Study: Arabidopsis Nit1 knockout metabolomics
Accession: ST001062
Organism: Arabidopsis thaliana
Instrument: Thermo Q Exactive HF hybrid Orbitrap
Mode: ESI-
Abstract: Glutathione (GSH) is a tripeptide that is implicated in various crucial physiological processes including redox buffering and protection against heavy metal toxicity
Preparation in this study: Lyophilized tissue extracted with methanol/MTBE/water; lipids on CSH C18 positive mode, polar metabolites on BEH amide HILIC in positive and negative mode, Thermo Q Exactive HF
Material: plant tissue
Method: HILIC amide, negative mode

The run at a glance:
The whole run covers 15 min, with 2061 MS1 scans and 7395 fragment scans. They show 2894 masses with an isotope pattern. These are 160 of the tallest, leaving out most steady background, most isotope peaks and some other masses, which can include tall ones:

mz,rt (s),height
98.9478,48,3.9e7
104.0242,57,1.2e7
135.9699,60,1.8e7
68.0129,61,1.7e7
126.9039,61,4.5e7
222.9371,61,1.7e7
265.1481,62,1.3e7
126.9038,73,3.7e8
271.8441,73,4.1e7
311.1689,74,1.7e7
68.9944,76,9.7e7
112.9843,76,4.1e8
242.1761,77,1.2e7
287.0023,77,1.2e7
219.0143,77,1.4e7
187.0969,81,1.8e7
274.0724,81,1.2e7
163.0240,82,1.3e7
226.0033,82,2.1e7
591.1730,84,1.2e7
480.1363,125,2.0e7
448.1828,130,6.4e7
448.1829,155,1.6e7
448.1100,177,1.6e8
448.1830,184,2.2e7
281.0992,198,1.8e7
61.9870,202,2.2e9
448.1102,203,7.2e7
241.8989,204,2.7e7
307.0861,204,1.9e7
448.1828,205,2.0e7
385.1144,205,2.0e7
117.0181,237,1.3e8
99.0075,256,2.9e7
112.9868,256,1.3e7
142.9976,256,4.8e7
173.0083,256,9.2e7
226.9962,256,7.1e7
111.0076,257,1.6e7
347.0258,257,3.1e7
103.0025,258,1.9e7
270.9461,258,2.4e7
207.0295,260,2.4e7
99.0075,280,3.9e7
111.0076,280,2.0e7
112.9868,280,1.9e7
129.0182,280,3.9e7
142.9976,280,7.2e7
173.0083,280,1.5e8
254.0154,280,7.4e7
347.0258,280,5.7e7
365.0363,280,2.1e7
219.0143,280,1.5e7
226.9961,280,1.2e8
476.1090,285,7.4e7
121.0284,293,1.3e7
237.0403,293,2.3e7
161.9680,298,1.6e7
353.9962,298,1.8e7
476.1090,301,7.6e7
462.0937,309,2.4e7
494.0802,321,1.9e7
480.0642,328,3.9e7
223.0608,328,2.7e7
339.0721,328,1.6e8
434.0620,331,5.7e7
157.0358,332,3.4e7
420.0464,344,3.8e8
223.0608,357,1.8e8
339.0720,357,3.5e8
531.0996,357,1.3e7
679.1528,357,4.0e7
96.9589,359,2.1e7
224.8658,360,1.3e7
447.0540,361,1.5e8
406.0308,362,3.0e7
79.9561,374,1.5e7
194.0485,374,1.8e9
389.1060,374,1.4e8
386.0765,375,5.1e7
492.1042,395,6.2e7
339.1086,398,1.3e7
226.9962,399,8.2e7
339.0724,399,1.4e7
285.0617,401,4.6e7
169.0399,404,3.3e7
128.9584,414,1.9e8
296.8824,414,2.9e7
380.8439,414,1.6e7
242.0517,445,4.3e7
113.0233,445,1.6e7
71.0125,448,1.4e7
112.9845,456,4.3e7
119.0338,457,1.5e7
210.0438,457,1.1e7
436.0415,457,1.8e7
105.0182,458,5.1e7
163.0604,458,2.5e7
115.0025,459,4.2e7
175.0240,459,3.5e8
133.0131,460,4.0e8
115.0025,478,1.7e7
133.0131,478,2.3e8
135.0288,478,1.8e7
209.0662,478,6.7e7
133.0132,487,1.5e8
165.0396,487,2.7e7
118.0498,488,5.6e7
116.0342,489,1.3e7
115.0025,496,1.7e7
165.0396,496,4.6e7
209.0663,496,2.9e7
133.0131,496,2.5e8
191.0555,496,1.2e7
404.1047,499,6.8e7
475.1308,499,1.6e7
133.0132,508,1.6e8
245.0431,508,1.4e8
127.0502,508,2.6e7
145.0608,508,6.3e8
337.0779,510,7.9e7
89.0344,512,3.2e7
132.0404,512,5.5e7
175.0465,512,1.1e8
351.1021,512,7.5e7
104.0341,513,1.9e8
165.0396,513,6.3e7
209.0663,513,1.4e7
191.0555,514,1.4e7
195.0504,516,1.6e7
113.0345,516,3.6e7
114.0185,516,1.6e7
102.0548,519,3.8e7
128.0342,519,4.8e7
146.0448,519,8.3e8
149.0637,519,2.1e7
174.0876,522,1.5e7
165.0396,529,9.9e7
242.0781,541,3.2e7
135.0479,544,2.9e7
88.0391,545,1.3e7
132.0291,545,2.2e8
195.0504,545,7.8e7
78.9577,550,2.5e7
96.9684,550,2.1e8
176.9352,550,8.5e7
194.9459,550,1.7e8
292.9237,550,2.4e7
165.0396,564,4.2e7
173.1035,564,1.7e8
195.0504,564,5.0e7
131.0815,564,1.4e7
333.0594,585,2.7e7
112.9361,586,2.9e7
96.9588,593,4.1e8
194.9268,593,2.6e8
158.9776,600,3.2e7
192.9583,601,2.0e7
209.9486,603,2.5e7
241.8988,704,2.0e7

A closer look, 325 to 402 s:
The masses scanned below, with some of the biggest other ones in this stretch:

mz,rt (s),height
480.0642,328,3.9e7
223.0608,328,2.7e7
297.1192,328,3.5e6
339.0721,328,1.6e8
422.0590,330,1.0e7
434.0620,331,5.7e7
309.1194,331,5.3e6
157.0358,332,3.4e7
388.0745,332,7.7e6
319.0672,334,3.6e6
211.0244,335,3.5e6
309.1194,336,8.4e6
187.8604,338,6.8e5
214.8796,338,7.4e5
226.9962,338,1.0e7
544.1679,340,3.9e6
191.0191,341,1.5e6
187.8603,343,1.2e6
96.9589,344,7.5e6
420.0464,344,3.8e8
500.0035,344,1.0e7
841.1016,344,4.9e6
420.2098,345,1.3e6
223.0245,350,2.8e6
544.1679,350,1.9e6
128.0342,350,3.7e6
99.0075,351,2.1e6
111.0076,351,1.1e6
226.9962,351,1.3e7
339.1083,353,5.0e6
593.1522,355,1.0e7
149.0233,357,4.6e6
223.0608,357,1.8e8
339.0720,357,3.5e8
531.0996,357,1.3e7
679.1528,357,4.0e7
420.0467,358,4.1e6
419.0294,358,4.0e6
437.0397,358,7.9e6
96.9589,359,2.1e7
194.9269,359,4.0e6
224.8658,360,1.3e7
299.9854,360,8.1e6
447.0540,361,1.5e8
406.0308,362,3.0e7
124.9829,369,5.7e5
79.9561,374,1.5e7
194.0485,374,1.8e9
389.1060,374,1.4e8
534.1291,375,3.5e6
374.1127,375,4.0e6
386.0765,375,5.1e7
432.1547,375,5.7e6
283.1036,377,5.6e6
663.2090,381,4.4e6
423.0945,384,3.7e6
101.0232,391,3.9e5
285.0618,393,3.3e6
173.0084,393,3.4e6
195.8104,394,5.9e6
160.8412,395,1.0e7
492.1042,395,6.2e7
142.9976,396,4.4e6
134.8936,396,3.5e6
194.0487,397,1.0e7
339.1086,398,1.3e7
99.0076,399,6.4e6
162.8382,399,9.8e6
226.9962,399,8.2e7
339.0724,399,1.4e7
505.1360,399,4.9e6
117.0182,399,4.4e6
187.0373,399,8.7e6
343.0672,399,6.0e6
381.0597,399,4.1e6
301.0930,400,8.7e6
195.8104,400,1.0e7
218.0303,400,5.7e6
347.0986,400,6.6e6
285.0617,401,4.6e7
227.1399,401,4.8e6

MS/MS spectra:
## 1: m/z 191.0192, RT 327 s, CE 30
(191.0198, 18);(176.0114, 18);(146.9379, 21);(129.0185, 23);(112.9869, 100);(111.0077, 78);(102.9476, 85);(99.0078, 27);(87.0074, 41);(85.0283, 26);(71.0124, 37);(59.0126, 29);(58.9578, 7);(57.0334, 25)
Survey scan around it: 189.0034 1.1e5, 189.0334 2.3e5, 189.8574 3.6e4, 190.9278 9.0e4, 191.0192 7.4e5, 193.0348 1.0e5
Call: Composition C6H7O7-; not identified further.
Annotated peaks:
  57.0334 = C3H5O-
  59.0126 = C2H3O2-
  71.0124 = C3H3O2-
  85.0283 = C4H5O2-
  87.0074 = C3H3O3-
  99.0078 = C4H3O3-
  111.0077 = C5H3O3-
  112.9869 = C4HO4-
  129.0185 = C5H5O4-
  191.0198 = precursor

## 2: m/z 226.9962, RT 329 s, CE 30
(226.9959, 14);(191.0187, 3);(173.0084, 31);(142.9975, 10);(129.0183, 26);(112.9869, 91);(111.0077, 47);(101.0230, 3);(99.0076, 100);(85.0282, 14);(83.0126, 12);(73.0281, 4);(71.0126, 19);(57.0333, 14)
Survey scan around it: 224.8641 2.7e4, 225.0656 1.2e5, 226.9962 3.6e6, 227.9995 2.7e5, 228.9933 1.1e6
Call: Likely formula C6H9ClO7 ([M-H]-, ion C6H8ClO7-).
Possible structures (probability):
  O=C1OC(C(O)CO)C2(O)OC12O as [M+Cl]- (0.08)
  5-[(1S)-1,2-dihydroxyethyl]-4-hydroperoxyoxolane-2,3-dione, O=C1OC(C(O)CO)C(OO)C1=O as [M+Cl]- (0.07)
  5-[(1S)-1,2-dihydroxyethyl]-3,3-dihydroxyoxolane-2,4-dione, O=C1OC(C(O)CO)C(=O)C1(O)O as [M+Cl]- (0.06)
  O=C(O)C(O)C(O)C(Cl)C(O)C(=O)O as [M-H]- (in silico) (0.04)
  something else (0.75)
Annotated peaks:
  57.0333 = C3H5O-
  71.0126 = C3H3O2-
  73.0281 = C3H5O2-
  83.0126 = C4H3O2-
  85.0282 = C4H5O2-
  99.0076 = C4H3O3-
  111.0077 = C5H3O3-
  112.9869 = C4HO4-
  129.0183 = C5H5O4-
  142.9975 = C5H3O5-
  173.0084 = C6H5O6-
  226.9959 = precursor

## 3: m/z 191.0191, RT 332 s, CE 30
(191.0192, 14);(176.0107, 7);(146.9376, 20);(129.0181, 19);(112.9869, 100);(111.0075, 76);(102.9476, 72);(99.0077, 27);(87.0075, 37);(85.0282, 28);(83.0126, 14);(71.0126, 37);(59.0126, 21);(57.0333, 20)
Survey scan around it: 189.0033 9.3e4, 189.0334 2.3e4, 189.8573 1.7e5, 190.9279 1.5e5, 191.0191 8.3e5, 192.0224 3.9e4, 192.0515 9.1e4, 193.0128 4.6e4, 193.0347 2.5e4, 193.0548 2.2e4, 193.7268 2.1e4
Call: Composition C6H7O7-; not identified further.
Annotated peaks:
  57.0333 = C3H5O-
  59.0126 = C2H3O2-
  71.0126 = C3H3O2-
  83.0126 = C4H3O2-
  85.0282 = C4H5O2-
  87.0075 = C3H3O3-
  99.0077 = C4H3O3-
  111.0075 = C5H3O3-
  112.9869 = C4HO4-
  129.0181 = C5H5O4-
  191.0192 = precursor

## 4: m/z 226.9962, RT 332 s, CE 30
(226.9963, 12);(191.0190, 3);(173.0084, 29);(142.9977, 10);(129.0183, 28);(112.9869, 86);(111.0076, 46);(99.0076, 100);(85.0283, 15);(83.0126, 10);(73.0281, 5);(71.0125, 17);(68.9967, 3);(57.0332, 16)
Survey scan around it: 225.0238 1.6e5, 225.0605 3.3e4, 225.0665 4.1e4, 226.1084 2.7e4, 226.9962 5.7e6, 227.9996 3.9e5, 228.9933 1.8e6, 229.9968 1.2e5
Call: Likely formula C6H9ClO7 ([M-H]-, ion C6H8ClO7-).
Possible structures (probability):
  O=C1OC(C(O)CO)C2(O)OC12O as [M+Cl]- (0.08)
  5-[(1S)-1,2-dihydroxyethyl]-4-hydroperoxyoxolane-2,3-dione, O=C1OC(C(O)CO)C(OO)C1=O as [M+Cl]- (0.07)
  5-[(1S)-1,2-dihydroxyethyl]-3,3-dihydroxyoxolane-2,4-dione, O=C1OC(C(O)CO)C(=O)C1(O)O as [M+Cl]- (0.06)
  O=C(O)C(O)C(O)C(Cl)C(O)C(=O)O as [M-H]- (in silico) (0.04)
  something else (0.75)
Annotated peaks:
  57.0332 = C3H5O-
  71.0125 = C3H3O2-
  73.0281 = C3H5O2-
  83.0126 = C4H3O2-
  85.0283 = C4H5O2-
  99.0076 = C4H3O3-
  111.0076 = C5H3O3-
  112.9869 = C4HO4-
  129.0183 = C5H5O4-
  142.9977 = C5H3O5-
  173.0084 = C6H5O6-
  226.9963 = precursor

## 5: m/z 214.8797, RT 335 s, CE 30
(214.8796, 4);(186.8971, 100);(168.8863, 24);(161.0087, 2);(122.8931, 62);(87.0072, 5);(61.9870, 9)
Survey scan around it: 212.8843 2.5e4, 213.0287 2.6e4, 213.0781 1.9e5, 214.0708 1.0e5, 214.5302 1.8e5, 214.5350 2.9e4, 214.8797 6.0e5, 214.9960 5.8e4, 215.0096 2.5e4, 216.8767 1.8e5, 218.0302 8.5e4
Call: Likely inorganic or metal-containing ion.

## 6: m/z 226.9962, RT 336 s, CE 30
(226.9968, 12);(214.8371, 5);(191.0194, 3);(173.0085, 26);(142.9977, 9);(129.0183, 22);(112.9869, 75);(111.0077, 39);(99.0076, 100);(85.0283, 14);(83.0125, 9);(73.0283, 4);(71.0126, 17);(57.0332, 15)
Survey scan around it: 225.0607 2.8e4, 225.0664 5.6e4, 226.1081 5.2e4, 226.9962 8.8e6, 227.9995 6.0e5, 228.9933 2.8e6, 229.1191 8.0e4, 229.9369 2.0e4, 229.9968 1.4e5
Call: Likely formula C6H9ClO7 ([M-H]-, ion C6H8ClO7-).
Possible structures (probability):
  O=C1OC(C(O)CO)C2(O)OC12O as [M+Cl]- (0.08)
  5-[(1S)-1,2-dihydroxyethyl]-4-hydroperoxyoxolane-2,3-dione, O=C1OC(C(O)CO)C(OO)C1=O as [M+Cl]- (0.07)
  5-[(1S)-1,2-dihydroxyethyl]-3,3-dihydroxyoxolane-2,4-dione, O=C1OC(C(O)CO)C(=O)C1(O)O as [M+Cl]- (0.06)
  O=C(O)C(O)C(O)C(Cl)C(O)C(=O)O as [M-H]- (in silico) (0.04)
  something else (0.75)
Annotated peaks:
  57.0332 = C3H5O-
  71.0126 = C3H3O2-
  83.0125 = C4H3O2-
  85.0283 = C4H5O2-
  99.0076 = C4H3O3-
  111.0077 = C5H3O3-
  112.9869 = C4HO4-
  129.0183 = C5H5O4-
  142.9977 = C5H3O5-
  173.0085 = C6H5O6-
  226.9968 = precursor

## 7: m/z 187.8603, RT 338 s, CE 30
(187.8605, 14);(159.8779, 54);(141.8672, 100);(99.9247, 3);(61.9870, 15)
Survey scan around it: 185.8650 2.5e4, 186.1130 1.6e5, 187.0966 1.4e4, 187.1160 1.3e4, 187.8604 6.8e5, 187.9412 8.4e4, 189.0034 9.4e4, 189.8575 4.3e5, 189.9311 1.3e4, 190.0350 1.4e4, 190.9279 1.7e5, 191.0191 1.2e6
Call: Likely inorganic or metal-containing ion.

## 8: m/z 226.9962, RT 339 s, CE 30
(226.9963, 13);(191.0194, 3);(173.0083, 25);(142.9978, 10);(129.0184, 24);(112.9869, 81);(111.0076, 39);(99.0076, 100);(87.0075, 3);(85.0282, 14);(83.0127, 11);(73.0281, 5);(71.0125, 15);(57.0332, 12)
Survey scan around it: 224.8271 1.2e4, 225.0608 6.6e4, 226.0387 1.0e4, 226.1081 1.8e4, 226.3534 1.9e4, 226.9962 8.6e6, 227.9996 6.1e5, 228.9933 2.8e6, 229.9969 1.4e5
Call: Likely formula C6H9ClO7 ([M-H]-, ion C6H8ClO7-).
Possible structures (probability):
  O=C1OC(C(O)CO)C2(O)OC12O as [M+Cl]- (0.08)
  5-[(1S)-1,2-dihydroxyethyl]-4-hydroperoxyoxolane-2,3-dione, O=C1OC(C(O)CO)C(OO)C1=O as [M+Cl]- (0.07)
  5-[(1S)-1,2-dihydroxyethyl]-3,3-dihydroxyoxolane-2,4-dione, O=C1OC(C(O)CO)C(=O)C1(O)O as [M+Cl]- (0.06)
  O=C(O)C(O)C(O)C(Cl)C(O)C(=O)O as [M-H]- (in silico) (0.04)
  something else (0.75)
Annotated peaks:
  57.0332 = C3H5O-
  71.0125 = C3H3O2-
  73.0281 = C3H5O2-
  83.0127 = C4H3O2-
  85.0282 = C4H5O2-
  99.0076 = C4H3O3-
  111.0076 = C5H3O3-
  112.9869 = C4HO4-
  129.0184 = C5H5O4-
  142.9978 = C5H3O5-
  173.0083 = C6H5O6-
  226.9963 = precursor

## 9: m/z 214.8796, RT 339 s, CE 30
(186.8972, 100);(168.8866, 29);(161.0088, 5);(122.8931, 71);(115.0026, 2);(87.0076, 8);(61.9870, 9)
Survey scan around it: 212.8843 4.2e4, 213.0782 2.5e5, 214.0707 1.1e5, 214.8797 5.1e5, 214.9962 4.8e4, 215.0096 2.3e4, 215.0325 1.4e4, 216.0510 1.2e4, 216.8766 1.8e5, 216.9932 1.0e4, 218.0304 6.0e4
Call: Likely inorganic or metal-containing ion.

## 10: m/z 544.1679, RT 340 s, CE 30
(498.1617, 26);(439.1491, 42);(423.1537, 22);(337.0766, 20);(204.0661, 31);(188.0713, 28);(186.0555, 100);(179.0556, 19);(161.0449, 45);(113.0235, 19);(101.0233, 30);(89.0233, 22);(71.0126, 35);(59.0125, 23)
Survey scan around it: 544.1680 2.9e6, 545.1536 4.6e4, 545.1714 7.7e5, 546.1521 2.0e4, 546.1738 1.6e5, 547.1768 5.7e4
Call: Ion formula probably C23H30NO14-.
Annotated peaks:
  59.0125 = C2H3O2-
  71.0126 = C3H3O2-
  89.0233 = C3H5O3-
  101.0233 = C4H5O3-
  113.0235 = C5H5O3-
  161.0449 = C6H9O5-
  179.0556 = C6H11O6-
  186.0555 = C11H8NO2-
  188.0713 = C11H10NO2-
  204.0661 = C11H10NO3-
  337.0766 = C12H17O11-
  498.1617 = C22H28NO12-

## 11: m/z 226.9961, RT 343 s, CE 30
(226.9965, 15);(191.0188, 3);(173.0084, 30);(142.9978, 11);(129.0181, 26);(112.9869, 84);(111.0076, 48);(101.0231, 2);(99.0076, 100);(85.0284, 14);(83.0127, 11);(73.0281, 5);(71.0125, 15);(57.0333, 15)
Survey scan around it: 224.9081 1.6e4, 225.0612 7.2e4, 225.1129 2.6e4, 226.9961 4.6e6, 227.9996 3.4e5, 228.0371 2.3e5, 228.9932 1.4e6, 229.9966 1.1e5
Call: Likely formula C6H9ClO7 ([M-H]-, ion C6H8ClO7-).
Possible structures (probability):
  O=C1OC(C(O)CO)C2(O)OC12O as [M+Cl]- (0.08)
  5-[(1S)-1,2-dihydroxyethyl]-4-hydroperoxyoxolane-2,3-dione, O=C1OC(C(O)CO)C(OO)C1=O as [M+Cl]- (0.07)
  5-[(1S)-1,2-dihydroxyethyl]-3,3-dihydroxyoxolane-2,4-dione, O=C1OC(C(O)CO)C(=O)C1(O)O as [M+Cl]- (0.06)
  O=C(O)C(O)C(O)C(Cl)C(O)C(=O)O as [M-H]- (in silico) (0.04)
  something else (0.75)
Annotated peaks:
  57.0333 = C3H5O-
  71.0125 = C3H3O2-
  73.0281 = C3H5O2-
  83.0127 = C4H3O2-
  85.0284 = C4H5O2-
  99.0076 = C4H3O3-
  111.0076 = C5H3O3-
  112.9869 = C4HO4-
  129.0181 = C5H5O4-
  142.9978 = C5H3O5-
  173.0084 = C6H5O6-
  226.9965 = precursor

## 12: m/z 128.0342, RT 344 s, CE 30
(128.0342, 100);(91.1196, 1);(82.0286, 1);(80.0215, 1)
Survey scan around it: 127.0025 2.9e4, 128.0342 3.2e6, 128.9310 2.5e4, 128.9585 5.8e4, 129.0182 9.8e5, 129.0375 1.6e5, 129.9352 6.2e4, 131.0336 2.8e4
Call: Ion formula probably C5H6NO3-.

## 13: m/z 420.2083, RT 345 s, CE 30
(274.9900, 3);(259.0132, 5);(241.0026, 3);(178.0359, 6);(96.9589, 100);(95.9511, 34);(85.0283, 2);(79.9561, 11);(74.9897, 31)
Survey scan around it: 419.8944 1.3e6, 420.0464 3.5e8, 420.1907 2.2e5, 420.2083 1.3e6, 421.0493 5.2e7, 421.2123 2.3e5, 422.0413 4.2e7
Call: Ranked ion formulas (unconfirmed): C19H34NO7S- 0.21. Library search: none. The spectrum may be mixed.

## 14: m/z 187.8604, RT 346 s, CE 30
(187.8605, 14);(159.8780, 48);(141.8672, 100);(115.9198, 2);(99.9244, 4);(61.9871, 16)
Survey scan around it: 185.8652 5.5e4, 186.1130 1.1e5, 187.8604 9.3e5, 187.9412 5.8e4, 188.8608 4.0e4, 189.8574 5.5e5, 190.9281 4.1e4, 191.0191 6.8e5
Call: Likely inorganic or metal-containing ion.

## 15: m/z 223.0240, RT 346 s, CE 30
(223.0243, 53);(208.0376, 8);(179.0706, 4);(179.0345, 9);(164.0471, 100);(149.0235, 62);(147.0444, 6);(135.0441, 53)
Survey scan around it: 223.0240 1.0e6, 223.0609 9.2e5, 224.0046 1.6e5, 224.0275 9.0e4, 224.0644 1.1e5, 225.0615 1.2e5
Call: Likely formula C10H8O6 ([M-H]-, ion C10H7O6-).
Annotated peaks:
  135.0441 = C8H7O2-
  149.0235 = C8H5O3-
  179.0345 = C9H7O4-
  223.0243 = precursor

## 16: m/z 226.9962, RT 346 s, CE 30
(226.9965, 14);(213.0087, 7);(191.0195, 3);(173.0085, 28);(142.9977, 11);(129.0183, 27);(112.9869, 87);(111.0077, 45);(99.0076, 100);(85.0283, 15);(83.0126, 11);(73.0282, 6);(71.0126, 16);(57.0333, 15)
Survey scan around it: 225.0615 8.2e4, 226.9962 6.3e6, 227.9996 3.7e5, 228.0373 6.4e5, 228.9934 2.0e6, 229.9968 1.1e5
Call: Likely formula C6H9ClO7 ([M-H]-, ion C6H8ClO7-).
Possible structures (probability):
  O=C1OC(C(O)CO)C2(O)OC12O as [M+Cl]- (0.08)
  5-[(1S)-1,2-dihydroxyethyl]-4-hydroperoxyoxolane-2,3-dione, O=C1OC(C(O)CO)C(OO)C1=O as [M+Cl]- (0.07)
  5-[(1S)-1,2-dihydroxyethyl]-3,3-dihydroxyoxolane-2,4-dione, O=C1OC(C(O)CO)C(=O)C1(O)O as [M+Cl]- (0.06)
  O=C(O)C(O)C(O)C(Cl)C(O)C(=O)O as [M-H]- (in silico) (0.04)
  something else (0.75)
Annotated peaks:
  57.0333 = C3H5O-
  71.0126 = C3H3O2-
  73.0282 = C3H5O2-
  83.0126 = C4H3O2-
  85.0283 = C4H5O2-
  99.0076 = C4H3O3-
  111.0077 = C5H3O3-
  112.9869 = C4HO4-
  129.0183 = C5H5O4-
  142.9977 = C5H3O5-
  173.0085 = C6H5O6-
  226.9965 = precursor

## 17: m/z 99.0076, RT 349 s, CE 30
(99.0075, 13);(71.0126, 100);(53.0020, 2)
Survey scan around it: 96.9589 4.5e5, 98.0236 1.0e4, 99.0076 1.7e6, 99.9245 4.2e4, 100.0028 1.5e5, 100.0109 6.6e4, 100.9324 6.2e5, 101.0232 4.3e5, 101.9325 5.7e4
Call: Composition C4H3O3-; not identified further. This scan alone may not settle the call.
Annotated peaks:
  71.0126 = C3H3O2-
  99.0075 = precursor

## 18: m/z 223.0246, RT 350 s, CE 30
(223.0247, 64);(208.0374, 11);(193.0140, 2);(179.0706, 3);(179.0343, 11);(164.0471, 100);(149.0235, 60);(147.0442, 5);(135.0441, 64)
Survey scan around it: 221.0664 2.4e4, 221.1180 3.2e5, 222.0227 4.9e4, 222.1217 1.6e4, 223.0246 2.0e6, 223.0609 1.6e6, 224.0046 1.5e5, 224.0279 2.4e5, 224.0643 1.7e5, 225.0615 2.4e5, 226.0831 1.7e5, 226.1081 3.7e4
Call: Likely formula C10H8O6 ([M-H]-, ion C10H7O6-).
Annotated peaks:
  135.0441 = C8H7O2-
  149.0235 = C8H5O3-
  179.0343 = C9H7O4-
  223.0247 = precursor

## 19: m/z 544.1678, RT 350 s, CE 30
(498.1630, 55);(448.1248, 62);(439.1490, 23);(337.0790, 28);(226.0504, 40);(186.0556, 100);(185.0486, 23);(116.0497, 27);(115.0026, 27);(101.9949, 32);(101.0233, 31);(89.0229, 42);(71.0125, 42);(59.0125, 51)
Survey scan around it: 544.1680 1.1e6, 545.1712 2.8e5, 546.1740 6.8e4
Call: Ion formula probably C23H30NO14-.
Annotated peaks:
  59.0125 = C2H3O2-
  71.0125 = C3H3O2-
  89.0229 = C3H5O3-
  101.0233 = C4H5O3-
  115.0026 = C4H3O4-
  116.0497 = C8H6N-
  186.0556 = C11H8NO2-
  226.0504 = C13H8NO3-
  448.1248 = C21H22NO10-

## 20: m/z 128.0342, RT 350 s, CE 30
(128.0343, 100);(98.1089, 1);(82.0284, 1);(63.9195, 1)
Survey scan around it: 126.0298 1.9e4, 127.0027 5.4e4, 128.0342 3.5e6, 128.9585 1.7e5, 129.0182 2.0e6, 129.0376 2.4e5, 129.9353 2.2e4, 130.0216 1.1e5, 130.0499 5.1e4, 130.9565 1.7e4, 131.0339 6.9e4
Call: Ion formula probably C5H6NO3-.

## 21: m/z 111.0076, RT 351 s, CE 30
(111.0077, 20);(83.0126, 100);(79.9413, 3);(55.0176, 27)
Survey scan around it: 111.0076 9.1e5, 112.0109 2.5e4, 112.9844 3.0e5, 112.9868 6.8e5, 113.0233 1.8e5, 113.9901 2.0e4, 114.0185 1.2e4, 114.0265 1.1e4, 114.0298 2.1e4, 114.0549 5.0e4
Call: Ion formula probably C5H3O3-.
Possible structures for C5H4O3 [M-H]- (probability):
  3-hydroxy-2H-pyran-2-one, O=c1occcc1O (0.26)
  something else (0.74)
Annotated peaks:
  55.0176 = C3H3O-
  83.0126 = C4H3O2-
  111.0077 = precursor

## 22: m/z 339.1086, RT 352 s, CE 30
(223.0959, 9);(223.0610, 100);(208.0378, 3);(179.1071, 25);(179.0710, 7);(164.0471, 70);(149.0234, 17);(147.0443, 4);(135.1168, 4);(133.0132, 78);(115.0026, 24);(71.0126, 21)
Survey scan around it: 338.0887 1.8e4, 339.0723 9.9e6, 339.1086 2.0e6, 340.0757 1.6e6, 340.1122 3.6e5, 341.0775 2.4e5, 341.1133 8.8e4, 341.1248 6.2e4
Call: Likely formula C16H20O8 ([M-H]-, ion C16H19O8-). The spectrum may be mixed.
Annotated peaks:
  71.0126 = C3H3O2-
  115.0026 = C4H3O4-
  133.0132 = C4H5O5-
  135.1168 = C10H15-
  149.0234 = C8H5O3-
  179.0710 = C10H11O3-
  179.1071 = C11H15O2-
  223.0610 = C11H11O5-
  223.0959 = C12H15O4-

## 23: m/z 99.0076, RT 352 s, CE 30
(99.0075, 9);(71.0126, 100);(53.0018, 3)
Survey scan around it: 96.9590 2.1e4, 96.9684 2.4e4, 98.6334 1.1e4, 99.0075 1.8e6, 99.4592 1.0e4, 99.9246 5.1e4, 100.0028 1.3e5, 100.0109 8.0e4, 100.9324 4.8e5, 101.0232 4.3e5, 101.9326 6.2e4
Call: Composition C4H3O3-; not identified further. This scan alone may not settle the call.
Annotated peaks:
  71.0126 = C3H3O2-
  99.0075 = precursor

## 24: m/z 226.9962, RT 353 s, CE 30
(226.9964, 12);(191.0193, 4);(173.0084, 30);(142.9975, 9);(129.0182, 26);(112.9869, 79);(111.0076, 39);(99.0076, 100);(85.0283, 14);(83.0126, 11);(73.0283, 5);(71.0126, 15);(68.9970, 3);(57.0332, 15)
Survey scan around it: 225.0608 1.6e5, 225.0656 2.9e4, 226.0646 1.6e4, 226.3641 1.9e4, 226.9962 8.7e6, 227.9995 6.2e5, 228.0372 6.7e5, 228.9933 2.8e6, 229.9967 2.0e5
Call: Likely formula C6H9ClO7 ([M-H]-, ion C6H8ClO7-).
Possible structures (probability):
  O=C1OC(C(O)CO)C2(O)OC12O as [M+Cl]- (0.08)
  5-[(1S)-1,2-dihydroxyethyl]-4-hydroperoxyoxolane-2,3-dione, O=C1OC(C(O)CO)C(OO)C1=O as [M+Cl]- (0.07)
  5-[(1S)-1,2-dihydroxyethyl]-3,3-dihydroxyoxolane-2,4-dione, O=C1OC(C(O)CO)C(=O)C1(O)O as [M+Cl]- (0.06)
  O=C(O)C(O)C(O)C(Cl)C(O)C(=O)O as [M-H]- (in silico) (0.04)
  something else (0.75)
Annotated peaks:
  57.0332 = C3H5O-
  71.0126 = C3H3O2-
  73.0283 = C3H5O2-
  83.0126 = C4H3O2-
  85.0283 = C4H5O2-
  99.0076 = C4H3O3-
  111.0076 = C5H3O3-
  112.9869 = C4HO4-
  129.0182 = C5H5O4-
  142.9975 = C5H3O5-
  173.0084 = C6H5O6-
  191.0193 = C6H7O7-
  226.9964 = precursor

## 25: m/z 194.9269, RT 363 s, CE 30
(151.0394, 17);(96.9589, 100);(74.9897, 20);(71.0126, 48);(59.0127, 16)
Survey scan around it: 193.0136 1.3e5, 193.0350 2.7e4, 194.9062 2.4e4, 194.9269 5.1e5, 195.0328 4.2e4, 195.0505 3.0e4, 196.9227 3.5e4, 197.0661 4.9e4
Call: Possibly a dimer of the ion at 96.9589. No confident formula. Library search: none.

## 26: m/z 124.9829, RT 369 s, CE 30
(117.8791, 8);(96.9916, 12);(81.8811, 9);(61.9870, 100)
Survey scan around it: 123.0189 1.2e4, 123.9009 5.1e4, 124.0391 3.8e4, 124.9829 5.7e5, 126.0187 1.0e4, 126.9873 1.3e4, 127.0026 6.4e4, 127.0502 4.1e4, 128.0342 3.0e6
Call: Likely inorganic or metal-containing ion.

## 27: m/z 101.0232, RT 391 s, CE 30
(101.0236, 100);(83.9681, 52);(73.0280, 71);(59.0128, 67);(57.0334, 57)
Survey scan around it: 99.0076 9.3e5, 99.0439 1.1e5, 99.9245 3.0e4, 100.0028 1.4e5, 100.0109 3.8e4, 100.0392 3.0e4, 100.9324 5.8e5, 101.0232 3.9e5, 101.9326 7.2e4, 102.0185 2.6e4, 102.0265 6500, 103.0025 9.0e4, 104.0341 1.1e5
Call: Ion formula probably C4H5O3-. This scan alone may not settle the call. The spectrum may be mixed.
Annotated peaks:
  57.0334 = C3H5O-
  59.0128 = C2H3O2-
  73.0280 = C3H5O2-
  101.0236 = precursor

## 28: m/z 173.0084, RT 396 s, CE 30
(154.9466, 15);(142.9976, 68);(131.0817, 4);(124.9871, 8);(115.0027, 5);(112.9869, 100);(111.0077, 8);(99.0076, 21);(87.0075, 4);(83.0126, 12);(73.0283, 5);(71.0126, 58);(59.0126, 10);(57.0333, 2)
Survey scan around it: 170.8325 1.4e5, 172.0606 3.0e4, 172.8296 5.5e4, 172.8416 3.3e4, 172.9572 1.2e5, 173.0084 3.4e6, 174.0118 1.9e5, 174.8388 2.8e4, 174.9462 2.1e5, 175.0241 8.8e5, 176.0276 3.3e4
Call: Neutral formula C6H6O6 ([M-H]-); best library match Dehydroascorbic acid, SMILES O=C1OC(C(O)CO)C(=O)C1=O.
Annotated peaks:
  57.0333 = C3H5O-
  59.0126 = C2H3O2- acetate or sugar cross-ring ion
  71.0126 = C3H3O2-
  73.0283 = C3H5O2-
  83.0126 = C4H3O2-
  87.0075 = C3H3O3-
  99.0076 = C4H3O3-
  111.0077 = C5H3O3-
  112.9869 = C4HO4- from *C1OC(=O)C(=O)C1=O
  115.0027 = C4H3O4-
  142.9976 = C5H3O5-

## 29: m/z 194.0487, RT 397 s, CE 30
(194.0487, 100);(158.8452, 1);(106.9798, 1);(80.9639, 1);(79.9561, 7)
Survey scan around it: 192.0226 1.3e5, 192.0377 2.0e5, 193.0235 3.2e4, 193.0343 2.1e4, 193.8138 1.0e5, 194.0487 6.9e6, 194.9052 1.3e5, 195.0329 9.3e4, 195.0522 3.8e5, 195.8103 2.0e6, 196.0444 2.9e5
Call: C6H13NO4S, seen as [M-H]-; assigned to MES, O=S(=O)(O)CCN1CCOCC1.
Possible structures for C6H13NO4S [M-H]- (probability):
  MES, O=S(=O)(O)CCN1CCOCC1 (0.90)
  something else (0.10)
Annotated peaks:
  80.9639 = HO3S-
  106.9798 = C2H3O3S-
  194.0487 = precursor

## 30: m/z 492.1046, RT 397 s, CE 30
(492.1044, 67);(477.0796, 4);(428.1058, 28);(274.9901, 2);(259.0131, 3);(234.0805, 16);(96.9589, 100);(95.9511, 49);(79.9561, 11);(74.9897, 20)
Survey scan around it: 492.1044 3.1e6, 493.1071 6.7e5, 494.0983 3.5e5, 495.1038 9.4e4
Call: (Methylsulfinyl)octyl glucosinolate, C16H31NO10S3, [M-H]-, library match (level 2). SMILES CS(=O)CCCCCCCCC(=NOS(=O)(=O)O)SC1OC(CO)C(O)C(O)C1O. Belongs to Organic oxygen compounds / Organooxygen compounds.
Annotated peaks:
  74.9897 = C2H3OS-
  96.9589 = HO4S- hydrogen sulfate
  234.0805 = C9H16NO4S-
  274.9901 = C6H11O8S2-
  428.1058 = C15H26NO9S2- from *CCCCCCCCC(=NOS(=O)(=O)O)SC1OC(CO)C(O)C(O)C1O
  492.1044 = precursor

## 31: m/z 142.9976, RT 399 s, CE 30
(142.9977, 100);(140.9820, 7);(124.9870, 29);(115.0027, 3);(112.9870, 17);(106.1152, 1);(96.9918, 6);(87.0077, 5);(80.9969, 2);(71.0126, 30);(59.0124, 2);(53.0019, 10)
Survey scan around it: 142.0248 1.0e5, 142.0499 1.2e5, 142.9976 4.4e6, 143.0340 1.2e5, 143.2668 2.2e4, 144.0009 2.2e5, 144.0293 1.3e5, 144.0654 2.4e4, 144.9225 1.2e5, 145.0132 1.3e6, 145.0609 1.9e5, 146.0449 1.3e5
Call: Composition C5H3O5-; not identified further.
Annotated peaks:
  53.0019 = C3HO-
  59.0124 = C2H3O2-
  71.0126 = C3H3O2-
  80.9969 = C4HO2-
  87.0077 = C3H3O3-
  96.9918 = C4HO3-
  112.9870 = C4HO4-
  115.0027 = C4H3O4-
  142.9977 = precursor

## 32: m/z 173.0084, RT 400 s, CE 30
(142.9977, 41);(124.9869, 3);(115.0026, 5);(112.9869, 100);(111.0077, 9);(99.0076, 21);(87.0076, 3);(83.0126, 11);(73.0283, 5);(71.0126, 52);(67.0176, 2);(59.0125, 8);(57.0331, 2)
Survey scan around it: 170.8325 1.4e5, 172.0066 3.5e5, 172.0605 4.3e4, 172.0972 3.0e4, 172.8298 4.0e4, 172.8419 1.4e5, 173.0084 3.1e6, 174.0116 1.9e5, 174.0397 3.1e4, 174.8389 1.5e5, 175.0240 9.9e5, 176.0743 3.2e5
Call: Putatively Dehydroascorbic acid (C6H6O6, [M-H]-): O=C1OC(C(O)CO)C(=O)C1=O.
Annotated peaks:
  57.0331 = C3H5O-
  59.0125 = C2H3O2- acetate or sugar cross-ring ion
  67.0176 = C4H3O-
  71.0126 = C3H3O2-
  73.0283 = C3H5O2-
  83.0126 = C4H3O2-
  87.0076 = C3H3O3-
  99.0076 = C4H3O3-
  111.0077 = C5H3O3-
  112.9869 = C4HO4- from *C1OC(=O)C(=O)C1=O
  115.0026 = C4H3O4-
  142.9977 = C5H3O5-

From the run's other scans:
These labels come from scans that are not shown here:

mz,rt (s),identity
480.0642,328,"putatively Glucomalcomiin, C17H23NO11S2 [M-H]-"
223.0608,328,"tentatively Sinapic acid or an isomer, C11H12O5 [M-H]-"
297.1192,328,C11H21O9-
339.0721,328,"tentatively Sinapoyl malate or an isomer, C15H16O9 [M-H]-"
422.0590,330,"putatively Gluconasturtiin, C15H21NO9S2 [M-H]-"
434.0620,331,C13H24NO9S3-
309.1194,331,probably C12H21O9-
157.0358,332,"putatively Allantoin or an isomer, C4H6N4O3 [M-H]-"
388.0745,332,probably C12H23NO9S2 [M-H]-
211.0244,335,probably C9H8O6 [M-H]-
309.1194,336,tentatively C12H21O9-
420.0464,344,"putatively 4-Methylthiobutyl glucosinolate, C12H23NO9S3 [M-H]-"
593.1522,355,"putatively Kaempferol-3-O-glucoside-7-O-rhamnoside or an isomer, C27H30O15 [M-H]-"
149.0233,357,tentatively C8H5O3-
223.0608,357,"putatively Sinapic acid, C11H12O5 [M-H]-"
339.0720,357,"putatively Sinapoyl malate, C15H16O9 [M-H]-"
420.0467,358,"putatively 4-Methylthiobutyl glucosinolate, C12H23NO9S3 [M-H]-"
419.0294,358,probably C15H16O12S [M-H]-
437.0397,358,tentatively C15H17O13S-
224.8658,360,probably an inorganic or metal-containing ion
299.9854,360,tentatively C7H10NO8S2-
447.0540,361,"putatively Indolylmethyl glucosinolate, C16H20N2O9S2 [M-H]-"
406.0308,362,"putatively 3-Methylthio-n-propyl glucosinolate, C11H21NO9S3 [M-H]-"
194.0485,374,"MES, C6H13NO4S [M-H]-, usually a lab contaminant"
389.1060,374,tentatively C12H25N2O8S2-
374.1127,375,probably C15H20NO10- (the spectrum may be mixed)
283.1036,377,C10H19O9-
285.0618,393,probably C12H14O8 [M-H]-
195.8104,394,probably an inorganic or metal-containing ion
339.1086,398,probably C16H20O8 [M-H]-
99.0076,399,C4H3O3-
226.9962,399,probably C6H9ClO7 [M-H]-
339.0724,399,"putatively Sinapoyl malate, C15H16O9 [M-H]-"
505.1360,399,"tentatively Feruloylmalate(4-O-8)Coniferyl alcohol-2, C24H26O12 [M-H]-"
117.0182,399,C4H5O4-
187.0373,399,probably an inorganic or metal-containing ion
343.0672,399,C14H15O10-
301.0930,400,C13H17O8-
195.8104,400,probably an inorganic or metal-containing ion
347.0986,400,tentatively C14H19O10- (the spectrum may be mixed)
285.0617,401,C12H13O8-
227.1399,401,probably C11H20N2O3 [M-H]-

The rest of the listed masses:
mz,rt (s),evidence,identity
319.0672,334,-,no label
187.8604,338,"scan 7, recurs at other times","probably an inorganic or metal-containing ion (perhaps background, or a peak's tail)"
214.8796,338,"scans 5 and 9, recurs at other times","probably an inorganic or metal-containing ion (perhaps background, or a peak's tail)"
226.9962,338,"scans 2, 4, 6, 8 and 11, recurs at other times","probably C6H9ClO7 [M-H]- (perhaps background, or a peak's tail)"
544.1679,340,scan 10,tentatively C23H30NO14-
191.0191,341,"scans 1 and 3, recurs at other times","C6H7O7- (perhaps background, or a peak's tail)"
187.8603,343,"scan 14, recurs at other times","probably an inorganic or metal-containing ion (perhaps background, or a peak's tail)"
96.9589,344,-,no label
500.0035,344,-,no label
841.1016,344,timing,probably [2M-H]- of the molecule that gives 420.0464 (putatively 4-Methylthiobutyl glucosinolate)
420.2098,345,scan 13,no label
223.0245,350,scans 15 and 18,probably C10H8O6 [M-H]-
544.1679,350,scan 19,tentatively C23H30NO14-
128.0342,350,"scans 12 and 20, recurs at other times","tentatively C5H6NO3- (perhaps background, or a peak's tail)"
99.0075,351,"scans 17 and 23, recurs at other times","probably C4H3O3- (perhaps background, or a peak's tail)"
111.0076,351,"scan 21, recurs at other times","tentatively C5H3O3- (perhaps background, or a peak's tail)"
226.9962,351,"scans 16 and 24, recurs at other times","probably C6H9ClO7 [M-H]- (perhaps background, or a peak's tail)"
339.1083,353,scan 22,probably C16H20O8 [M-H]- (the spectrum may be mixed)
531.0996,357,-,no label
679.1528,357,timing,probably [2M-H]- of the molecule that gives 339.0720 (putatively Sinapoyl malate)
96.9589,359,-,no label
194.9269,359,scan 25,no label
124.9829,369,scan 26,probably an inorganic or metal-containing ion
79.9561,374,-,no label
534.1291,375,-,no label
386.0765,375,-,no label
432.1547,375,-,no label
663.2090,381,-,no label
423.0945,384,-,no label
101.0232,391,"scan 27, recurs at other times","tentatively C4H5O3- (the spectrum may be mixed) (perhaps background, or a peak's tail)"
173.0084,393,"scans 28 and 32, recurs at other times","putatively Dehydroascorbic acid, C6H6O6 [M-H]- (perhaps background, or a peak's tail)"
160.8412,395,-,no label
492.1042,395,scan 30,"putatively (Methylsulfinyl)octyl glucosinolate, C16H31NO10S3 [M-H]-"
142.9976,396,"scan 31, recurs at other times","C5H3O5- (perhaps background, or a peak's tail)"
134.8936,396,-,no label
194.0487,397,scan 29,"MES, C6H13NO4S [M-H]-, usually a lab contaminant"
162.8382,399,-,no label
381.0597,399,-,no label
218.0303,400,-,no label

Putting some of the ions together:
- At 344 s, 2 masses probably come from one molecule, putatively 4-Methylthiobutyl glucosinolate (C12H23NO9S3): 420.0464 [M-H]- and 841.1016 [2M-H]-.
- At 357 s, 2 masses probably come from one molecule, putatively Sinapoyl malate (C15H16O9): 339.0720 [M-H]- and 679.1528 [2M-H]-.